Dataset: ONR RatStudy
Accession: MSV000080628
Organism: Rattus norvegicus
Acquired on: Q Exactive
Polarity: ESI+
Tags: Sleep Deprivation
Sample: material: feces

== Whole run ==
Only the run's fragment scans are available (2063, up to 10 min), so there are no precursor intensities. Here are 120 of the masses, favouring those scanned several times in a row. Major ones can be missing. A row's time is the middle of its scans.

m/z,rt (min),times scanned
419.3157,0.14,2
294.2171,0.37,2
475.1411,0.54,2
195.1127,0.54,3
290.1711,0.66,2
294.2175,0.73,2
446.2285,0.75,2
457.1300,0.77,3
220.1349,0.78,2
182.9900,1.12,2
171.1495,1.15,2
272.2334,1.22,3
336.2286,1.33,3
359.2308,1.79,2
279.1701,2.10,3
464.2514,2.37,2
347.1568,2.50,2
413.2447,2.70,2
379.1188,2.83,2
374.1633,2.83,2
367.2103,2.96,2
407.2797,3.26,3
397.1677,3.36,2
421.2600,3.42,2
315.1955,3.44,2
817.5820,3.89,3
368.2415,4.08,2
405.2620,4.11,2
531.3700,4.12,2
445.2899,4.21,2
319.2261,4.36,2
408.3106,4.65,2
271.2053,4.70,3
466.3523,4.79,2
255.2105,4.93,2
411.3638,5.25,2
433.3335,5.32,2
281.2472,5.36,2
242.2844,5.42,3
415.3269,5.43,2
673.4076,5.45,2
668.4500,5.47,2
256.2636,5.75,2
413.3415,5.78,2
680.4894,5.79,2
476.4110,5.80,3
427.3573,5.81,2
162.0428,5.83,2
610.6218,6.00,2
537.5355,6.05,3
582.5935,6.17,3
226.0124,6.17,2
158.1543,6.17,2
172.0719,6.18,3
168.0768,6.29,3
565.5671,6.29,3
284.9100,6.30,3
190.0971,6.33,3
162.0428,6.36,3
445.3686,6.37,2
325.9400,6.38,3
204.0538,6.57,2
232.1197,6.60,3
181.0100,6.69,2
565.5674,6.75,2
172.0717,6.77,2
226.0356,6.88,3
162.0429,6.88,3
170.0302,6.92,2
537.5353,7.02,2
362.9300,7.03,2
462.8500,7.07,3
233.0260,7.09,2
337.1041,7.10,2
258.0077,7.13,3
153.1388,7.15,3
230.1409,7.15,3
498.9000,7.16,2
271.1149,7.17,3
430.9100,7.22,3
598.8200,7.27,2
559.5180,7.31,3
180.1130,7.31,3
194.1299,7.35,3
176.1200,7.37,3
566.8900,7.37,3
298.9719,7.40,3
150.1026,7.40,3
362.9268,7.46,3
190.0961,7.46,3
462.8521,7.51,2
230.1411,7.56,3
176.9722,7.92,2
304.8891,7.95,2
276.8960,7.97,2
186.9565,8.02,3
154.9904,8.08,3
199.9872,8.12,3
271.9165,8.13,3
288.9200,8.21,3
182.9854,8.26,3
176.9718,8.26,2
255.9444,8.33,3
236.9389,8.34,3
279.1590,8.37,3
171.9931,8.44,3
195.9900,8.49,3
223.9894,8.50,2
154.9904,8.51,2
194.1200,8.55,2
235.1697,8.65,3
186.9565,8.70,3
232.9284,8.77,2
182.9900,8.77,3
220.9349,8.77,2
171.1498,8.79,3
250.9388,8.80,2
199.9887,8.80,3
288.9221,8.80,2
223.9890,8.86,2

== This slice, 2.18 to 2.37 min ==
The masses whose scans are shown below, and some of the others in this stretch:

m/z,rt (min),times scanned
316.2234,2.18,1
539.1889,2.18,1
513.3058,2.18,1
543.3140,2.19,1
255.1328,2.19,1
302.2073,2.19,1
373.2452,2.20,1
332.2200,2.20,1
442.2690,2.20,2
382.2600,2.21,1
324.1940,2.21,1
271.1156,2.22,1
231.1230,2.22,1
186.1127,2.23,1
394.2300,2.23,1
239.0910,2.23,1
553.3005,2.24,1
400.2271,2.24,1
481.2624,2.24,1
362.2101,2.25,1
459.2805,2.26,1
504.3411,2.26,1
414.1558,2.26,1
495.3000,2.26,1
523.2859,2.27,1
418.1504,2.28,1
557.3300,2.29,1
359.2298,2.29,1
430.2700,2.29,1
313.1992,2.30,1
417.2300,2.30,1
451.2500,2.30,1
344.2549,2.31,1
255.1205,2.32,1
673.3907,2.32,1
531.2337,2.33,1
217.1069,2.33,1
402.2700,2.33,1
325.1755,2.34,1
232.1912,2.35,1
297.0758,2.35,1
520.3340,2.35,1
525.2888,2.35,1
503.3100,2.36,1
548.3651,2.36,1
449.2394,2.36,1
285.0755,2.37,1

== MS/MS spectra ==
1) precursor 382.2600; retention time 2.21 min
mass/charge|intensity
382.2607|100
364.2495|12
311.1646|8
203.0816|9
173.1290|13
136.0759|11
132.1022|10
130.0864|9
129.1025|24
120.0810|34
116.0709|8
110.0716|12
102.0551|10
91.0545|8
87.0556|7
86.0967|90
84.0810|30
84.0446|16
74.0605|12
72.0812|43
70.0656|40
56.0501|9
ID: Mass differences fit H2O to 364.2495. Best ion formula, uncertain: C21H36NO5+. Another ion of the same compound would help confirm this. (p = 0.66)

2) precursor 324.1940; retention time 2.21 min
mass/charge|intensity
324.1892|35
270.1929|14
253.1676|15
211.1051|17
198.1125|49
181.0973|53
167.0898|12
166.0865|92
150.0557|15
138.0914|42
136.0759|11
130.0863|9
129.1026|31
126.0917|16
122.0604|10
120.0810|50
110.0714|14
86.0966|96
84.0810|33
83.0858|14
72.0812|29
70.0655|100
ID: Small ions: 120.0810 C8H10N+, 86.0966 C5H12N+, 84.0810 C5H10N+, 72.0812 C4H10N+, 70.0655 C4H8N+. Possible markers: 120.0810 (phenylalanine immonium), 86.0966 (leucine or isoleucine immonium), 84.0810 (lysine or pipecolate immonium).

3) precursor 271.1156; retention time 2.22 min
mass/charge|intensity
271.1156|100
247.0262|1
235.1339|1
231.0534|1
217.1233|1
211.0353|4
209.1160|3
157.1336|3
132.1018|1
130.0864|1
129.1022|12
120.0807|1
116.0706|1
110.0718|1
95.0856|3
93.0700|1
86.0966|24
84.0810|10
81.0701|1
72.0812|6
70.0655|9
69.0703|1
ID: Small ions: 95.0856 C7H11+, 86.0966 C5H12N+, 84.0810 C5H10N+, 72.0812 C4H10N+, 70.0655 C4H8N+. Possible markers: 86.0966 (leucine or isoleucine immonium), 84.0810 (lysine or pipecolate immonium), 70.0655 (proline immonium).

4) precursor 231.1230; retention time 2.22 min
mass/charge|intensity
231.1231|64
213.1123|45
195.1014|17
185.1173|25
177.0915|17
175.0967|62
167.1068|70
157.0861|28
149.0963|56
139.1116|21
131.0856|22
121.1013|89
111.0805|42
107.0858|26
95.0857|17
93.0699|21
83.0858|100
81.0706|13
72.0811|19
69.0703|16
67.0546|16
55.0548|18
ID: Mass differences fit H2O to 213.1123, 2 H2O to 195.1014, CH2O2 to 185.1173, CH2O2 + H2O to 167.1068. Ion C11H19O5+, likely [M+H]+ of C11H18O5; structure open. (p = 0.83)

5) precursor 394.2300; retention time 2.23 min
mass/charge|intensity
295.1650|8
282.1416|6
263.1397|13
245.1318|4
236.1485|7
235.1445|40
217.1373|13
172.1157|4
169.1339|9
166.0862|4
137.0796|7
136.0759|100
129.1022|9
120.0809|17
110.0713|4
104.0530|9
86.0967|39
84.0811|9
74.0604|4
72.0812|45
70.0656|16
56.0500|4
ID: Small ions: 120.0809 C8H10N+, 86.0967 C5H12N+, 84.0811 C5H10N+, 72.0812 C4H10N+, 70.0656 C4H8N+. Possible markers: 120.0809 (phenylalanine immonium), 86.0967 (leucine or isoleucine immonium), 70.0656 (proline immonium).

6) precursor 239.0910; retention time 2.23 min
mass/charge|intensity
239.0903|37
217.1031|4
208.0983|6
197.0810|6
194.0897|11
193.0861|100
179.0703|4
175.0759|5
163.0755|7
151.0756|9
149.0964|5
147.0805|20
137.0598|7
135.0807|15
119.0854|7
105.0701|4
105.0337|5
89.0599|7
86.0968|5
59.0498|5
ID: Mass differences fit CH2O2 to 193.0861. Ion C12H15O5+, likely [M+H]+ of C12H14O5; structure open. This scan alone may not settle the call. (p = 0.79)

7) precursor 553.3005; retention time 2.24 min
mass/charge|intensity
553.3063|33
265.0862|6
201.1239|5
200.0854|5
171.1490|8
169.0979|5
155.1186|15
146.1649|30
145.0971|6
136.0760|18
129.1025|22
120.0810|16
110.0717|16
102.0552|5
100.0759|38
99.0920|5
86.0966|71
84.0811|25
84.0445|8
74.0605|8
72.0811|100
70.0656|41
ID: Small ions: 146.1649 C7H20N3+, 86.0966 C5H12N+, 84.0811 C5H10N+, 72.0811 C4H10N+, 70.0656 C4H8N+. Possible markers: 86.0966 (leucine or isoleucine immonium), 84.0811 (lysine or pipecolate immonium), 70.0656 (proline immonium).

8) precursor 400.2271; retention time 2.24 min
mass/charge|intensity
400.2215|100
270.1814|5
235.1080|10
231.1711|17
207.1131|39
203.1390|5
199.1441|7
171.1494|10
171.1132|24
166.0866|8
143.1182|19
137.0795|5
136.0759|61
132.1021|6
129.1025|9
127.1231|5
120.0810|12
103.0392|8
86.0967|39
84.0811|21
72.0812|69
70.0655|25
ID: Small ions: 120.0810 C8H10N+, 86.0967 C5H12N+, 84.0811 C5H10N+, 72.0812 C4H10N+, 70.0655 C4H8N+. Possible markers: 120.0810 (phenylalanine immonium), 86.0967 (leucine or isoleucine immonium), 84.0811 (lysine or pipecolate immonium). Formula candidates: C19H34N3O4S+, score 0.11.

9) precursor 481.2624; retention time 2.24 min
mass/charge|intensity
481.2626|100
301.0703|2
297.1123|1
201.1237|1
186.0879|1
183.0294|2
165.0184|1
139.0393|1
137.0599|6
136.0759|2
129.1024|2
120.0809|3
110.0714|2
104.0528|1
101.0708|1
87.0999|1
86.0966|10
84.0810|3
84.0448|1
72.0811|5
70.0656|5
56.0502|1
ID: Small ions: 120.0809 C8H10N+, 86.0966 C5H12N+, 84.0810 C5H10N+, 72.0811 C4H10N+, 70.0656 C4H8N+. Possible markers: 120.0809 (phenylalanine immonium), 86.0966 (leucine or isoleucine immonium), 84.0810 (lysine or pipecolate immonium).

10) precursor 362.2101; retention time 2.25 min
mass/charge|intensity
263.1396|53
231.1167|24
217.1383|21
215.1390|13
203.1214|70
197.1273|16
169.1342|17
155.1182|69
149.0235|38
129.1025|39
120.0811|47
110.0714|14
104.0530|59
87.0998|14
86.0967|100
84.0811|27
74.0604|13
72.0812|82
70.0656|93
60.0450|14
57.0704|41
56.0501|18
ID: Ion C19H28N3O4+, likely [M+H]+ of C19H27N3O4; structure open. (p = 0.75).
Structure candidates for C19H27N3O4 [M+H]+, most likely first:
Pro-Phe-Val, CC(C)C(NC(=O)C(Cc1ccccc1)NC(=O)C1CCCN1)C(=O)O 0.09
Phe-Pro-Val, CC(C)C(NC(=O)C1CCCN1C(=O)C(N)Cc1ccccc1)C(=O)O 0.03
other 0.88

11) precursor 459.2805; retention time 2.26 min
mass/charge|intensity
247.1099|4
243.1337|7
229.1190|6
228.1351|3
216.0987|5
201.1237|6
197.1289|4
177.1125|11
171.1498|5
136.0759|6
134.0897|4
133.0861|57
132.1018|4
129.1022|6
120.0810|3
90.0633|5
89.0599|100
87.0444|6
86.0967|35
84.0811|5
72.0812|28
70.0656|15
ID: Small ions: 89.0599 C4H9O2+, 87.0444 C4H7O2+, 86.0967 C5H12N+, 72.0812 C4H10N+, 70.0656 C4H8N+. Possible markers: 89.0599 (polyethylene glycol unit), 86.0967 (leucine or isoleucine immonium).

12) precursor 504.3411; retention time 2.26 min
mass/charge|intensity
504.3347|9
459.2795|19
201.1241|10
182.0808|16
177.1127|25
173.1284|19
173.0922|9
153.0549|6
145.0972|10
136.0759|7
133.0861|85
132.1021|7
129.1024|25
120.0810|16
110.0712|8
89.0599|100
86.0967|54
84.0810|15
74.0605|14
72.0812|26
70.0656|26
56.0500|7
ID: Best ion formula, uncertain: C22H50NO11+. (p = 0.70)

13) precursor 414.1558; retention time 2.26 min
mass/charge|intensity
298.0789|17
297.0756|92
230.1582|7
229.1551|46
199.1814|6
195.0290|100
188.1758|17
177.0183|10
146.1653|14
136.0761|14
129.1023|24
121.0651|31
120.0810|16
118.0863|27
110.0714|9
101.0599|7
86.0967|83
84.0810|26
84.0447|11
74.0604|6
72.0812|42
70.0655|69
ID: Small ions: 118.0863 C5H12NO2+, 86.0967 C5H12N+, 84.0810 C5H10N+, 72.0812 C4H10N+, 70.0655 C4H8N+. Possible markers: 86.0967 (leucine or isoleucine immonium), 84.0810 (lysine or pipecolate immonium), 70.0655 (proline immonium).

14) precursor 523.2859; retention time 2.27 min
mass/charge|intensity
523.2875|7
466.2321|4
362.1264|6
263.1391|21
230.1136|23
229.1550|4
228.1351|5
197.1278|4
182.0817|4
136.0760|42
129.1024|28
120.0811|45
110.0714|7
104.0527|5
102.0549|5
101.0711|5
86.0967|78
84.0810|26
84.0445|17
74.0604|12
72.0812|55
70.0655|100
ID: Best ion formula, uncertain: C22H40N6NaO7+. Another ion of the same compound would help confirm this. (p = 0.73)

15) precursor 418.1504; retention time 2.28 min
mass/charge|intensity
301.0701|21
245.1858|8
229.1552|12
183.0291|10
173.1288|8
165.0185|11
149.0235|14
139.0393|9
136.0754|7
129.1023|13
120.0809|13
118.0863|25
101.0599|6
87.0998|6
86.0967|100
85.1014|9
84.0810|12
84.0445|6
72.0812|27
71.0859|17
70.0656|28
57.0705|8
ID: Small ions: 118.0863 C5H12NO2+, 86.0967 C5H12N+, 72.0812 C4H10N+, 71.0859 C5H11+, 70.0656 C4H8N+. Possible markers: 86.0967 (leucine or isoleucine immonium), 70.0656 (proline immonium).

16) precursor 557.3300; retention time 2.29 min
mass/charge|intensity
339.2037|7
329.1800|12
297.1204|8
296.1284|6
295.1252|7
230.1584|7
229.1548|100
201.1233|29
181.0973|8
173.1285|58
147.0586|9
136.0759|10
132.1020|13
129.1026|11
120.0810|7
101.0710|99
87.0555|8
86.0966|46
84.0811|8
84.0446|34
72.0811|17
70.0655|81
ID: Ion C25H45N6O8+, likely [M+H]+ of C25H44N6O8; structure open. (p = 0.89)

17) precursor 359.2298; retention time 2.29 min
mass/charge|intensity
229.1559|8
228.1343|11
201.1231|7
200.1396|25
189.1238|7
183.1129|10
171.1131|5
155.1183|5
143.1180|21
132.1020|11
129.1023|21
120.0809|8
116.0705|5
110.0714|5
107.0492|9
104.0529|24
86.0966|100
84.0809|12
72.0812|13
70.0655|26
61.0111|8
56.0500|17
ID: [M+H]+ of C16H30N4O5; a weak lead is Asn-Leu-Ile, CCC(C)C(NC(=O)C(CC(C)C)NC(=O)C(N)CC(N)=O)C(=O)O or something close to it. This scan alone may not settle the call. (p = 0.51)

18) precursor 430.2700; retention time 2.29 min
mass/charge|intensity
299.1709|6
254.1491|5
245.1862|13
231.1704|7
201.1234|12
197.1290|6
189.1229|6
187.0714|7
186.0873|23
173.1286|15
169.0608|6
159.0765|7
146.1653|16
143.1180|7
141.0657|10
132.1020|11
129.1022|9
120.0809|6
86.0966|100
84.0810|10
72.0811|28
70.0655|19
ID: Ion C19H36N5O6+, likely [M+H]+ of C19H35N5O6; structure open. (p = 0.90)

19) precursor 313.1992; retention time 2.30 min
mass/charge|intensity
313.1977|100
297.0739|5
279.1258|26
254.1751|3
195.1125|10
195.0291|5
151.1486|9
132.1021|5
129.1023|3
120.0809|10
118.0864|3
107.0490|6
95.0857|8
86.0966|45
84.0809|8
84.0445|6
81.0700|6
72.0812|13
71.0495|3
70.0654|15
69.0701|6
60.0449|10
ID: Small ions: 120.0809 C8H10N+, 86.0966 C5H12N+, 72.0812 C4H10N+, 70.0654 C4H8N+, 60.0449 C2H6NO+. Possible markers: 120.0809 (phenylalanine immonium), 86.0966 (leucine or isoleucine immonium), 70.0654 (proline immonium).

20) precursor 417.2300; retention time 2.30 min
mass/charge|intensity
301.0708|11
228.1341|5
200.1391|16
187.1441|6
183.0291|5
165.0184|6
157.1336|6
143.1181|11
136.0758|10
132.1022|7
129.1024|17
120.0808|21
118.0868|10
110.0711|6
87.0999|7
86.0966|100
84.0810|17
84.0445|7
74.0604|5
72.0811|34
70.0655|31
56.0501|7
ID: Small ions: 120.0808 C8H10N+, 86.0966 C5H12N+, 84.0810 C5H10N+, 72.0811 C4H10N+, 70.0655 C4H8N+. Possible markers: 120.0808 (phenylalanine immonium), 86.0966 (leucine or isoleucine immonium), 84.0810 (lysine or pipecolate immonium).

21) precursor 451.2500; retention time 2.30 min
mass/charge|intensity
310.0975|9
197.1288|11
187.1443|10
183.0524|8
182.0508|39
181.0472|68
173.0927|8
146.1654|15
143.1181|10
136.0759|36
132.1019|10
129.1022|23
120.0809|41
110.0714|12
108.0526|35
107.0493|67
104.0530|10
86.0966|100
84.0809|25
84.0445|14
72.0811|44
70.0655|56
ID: Small ions: 120.0809 C8H10N+, 86.0966 C5H12N+, 84.0809 C5H10N+, 72.0811 C4H10N+, 70.0655 C4H8N+. Possible markers: 120.0809 (phenylalanine immonium), 86.0966 (leucine or isoleucine immonium), 84.0809 (lysine or pipecolate immonium).

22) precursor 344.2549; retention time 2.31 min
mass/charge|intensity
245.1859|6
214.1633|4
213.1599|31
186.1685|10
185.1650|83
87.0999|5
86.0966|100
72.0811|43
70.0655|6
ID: Ion C17H34N3O4+, likely [M+H]+ of C17H33N3O4; structure open. (p = 0.99). Class: Polypeptides.
Structure candidates for C17H33N3O4 [M+H]+, most likely first:
Val-Ile-Ile, CCC(C)C(NC(=O)C(NC(=O)C(N)C(C)C)C(C)CC)C(=O)O 0.06
Val-Ile-Leu, CCC(C)C(NC(=O)C(N)C(C)C)C(=O)NC(CC(C)C)C(=O)O 0.04
Val-Leu-Ile, CCC(C)C(NC(=O)C(CC(C)C)NC(=O)C(N)C(C)C)C(=O)O 0.03
other 0.87

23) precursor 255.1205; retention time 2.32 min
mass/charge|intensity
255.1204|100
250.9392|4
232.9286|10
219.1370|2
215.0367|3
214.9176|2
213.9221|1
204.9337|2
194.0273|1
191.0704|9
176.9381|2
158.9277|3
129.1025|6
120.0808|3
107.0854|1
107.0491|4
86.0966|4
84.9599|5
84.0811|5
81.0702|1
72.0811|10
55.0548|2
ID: Small ions: 120.0808 C8H10N+, 86.0966 C5H12N+, 84.0811 C5H10N+, 72.0811 C4H10N+, 55.0548 C4H7+. Possible markers: 120.0808 (phenylalanine immonium), 86.0966 (leucine or isoleucine immonium), 84.0811 (lysine or pipecolate immonium).

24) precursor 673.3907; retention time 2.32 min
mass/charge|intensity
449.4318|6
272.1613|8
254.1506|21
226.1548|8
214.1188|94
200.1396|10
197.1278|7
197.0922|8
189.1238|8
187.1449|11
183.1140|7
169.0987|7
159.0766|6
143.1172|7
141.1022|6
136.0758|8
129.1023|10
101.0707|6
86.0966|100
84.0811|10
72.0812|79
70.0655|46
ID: Small ions: 101.0707 C4H9N2O+, 86.0966 C5H12N+, 84.0811 C5H10N+, 72.0812 C4H10N+, 70.0655 C4H8N+. Possible markers: 86.0966 (leucine or isoleucine immonium), 70.0655 (proline immonium).

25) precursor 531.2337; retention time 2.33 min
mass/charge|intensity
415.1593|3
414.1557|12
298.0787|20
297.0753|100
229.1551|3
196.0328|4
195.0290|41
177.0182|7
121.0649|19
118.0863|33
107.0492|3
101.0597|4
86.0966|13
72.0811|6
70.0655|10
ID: Small ions: 118.0863 C5H12NO2+, 86.0966 C5H12N+, 72.0811 C4H10N+, 70.0655 C4H8N+. Formula candidates: C27H35N2O9+, score 0.08.

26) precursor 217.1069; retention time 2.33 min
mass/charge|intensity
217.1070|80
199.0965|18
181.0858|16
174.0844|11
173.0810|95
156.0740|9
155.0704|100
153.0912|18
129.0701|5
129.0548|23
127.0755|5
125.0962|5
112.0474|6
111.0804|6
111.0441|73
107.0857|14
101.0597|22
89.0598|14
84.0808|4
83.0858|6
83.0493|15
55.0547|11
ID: Mass differences fit H2O to 199.0965, 2 H2O to 181.0858, CH2O2 + H2O to 153.0912, C6H10O5 to 55.0547. [M+H]+ of C10H16O5; a weak lead is Lactone G (AA-DEG), O=C1CCCCC(=O)OCCOCCO1 or something close to it. (p = 0.61).
Structure candidates for C10H16O5 [M+H]+, most likely first:
Lactone G (AA-DEG), O=C1CCCCC(=O)OCCOCCO1 0.49
other 0.51

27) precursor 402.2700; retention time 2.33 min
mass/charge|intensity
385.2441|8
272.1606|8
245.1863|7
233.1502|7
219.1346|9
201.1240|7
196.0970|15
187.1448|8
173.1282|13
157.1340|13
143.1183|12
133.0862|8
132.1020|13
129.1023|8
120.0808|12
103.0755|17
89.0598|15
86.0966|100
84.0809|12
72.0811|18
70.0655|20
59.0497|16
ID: Small ions: 89.0598 C4H9O2+, 86.0966 C5H12N+, 72.0811 C4H10N+, 70.0655 C4H8N+, 59.0497 C3H7O+. Possible markers: 86.0966 (leucine or isoleucine immonium), 70.0655 (proline immonium).

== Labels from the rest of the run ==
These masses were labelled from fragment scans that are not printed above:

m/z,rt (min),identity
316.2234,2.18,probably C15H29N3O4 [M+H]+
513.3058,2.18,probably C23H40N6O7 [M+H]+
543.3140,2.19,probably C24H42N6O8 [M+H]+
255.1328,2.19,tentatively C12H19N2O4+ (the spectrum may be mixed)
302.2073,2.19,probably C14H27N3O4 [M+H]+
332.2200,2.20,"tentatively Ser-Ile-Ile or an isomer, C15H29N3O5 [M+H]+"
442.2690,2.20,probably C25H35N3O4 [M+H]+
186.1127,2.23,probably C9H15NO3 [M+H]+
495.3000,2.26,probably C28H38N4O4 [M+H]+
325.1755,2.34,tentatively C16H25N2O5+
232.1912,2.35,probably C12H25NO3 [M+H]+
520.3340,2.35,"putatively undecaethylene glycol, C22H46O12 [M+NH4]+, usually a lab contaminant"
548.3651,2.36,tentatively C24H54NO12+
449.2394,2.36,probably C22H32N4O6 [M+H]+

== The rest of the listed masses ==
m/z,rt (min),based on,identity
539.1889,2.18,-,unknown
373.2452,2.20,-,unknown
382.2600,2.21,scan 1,tentatively C21H36NO5+
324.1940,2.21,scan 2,unknown
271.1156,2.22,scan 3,unknown
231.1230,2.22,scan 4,probably C11H18O5 [M+H]+
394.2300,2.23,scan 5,unknown
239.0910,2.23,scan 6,probably C12H14O5 [M+H]+
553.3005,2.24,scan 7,unknown
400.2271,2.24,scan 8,unknown
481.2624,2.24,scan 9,unknown
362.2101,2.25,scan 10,probably C19H27N3O4 [M+H]+
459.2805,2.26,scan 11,unknown
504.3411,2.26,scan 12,tentatively C22H50NO11+
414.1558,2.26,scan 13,unknown
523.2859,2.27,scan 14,tentatively C22H40N6NaO7+
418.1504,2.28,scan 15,unknown
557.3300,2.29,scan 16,probably C25H44N6O8 [M+H]+
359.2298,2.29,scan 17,"tentatively Asn-Leu-Ile or an isomer, C16H30N4O5 [M+H]+"
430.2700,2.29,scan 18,probably C19H35N5O6 [M+H]+
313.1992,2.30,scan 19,unknown
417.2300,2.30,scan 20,unknown
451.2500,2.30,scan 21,unknown
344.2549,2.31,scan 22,probably C17H33N3O4 [M+H]+
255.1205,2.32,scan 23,unknown
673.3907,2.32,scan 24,unknown
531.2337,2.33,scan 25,unknown
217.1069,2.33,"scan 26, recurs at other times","tentatively Lactone G (AA-DEG) or an isomer, C10H16O5 [M+H]+, usually a lab contaminant (perhaps background, or a peak's tail)"
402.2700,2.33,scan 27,unknown
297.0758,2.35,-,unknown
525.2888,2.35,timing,"probably [M+Na]+ of the molecule that gives 520.3340 (putatively undecaethylene glycol), usually a lab contaminant"
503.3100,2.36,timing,"probably [M+H]+ of the molecule that gives 520.3340 (putatively undecaethylene glycol), usually a lab contaminant"
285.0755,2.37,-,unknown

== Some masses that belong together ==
- At 2.35 min, 3 masses probably come from one molecule, putatively undecaethylene glycol (C22H46O12), usually a lab contaminant: 520.3340 [M+NH4]+, 503.3100 [M+H]+ and 525.2888 [M+Na]+.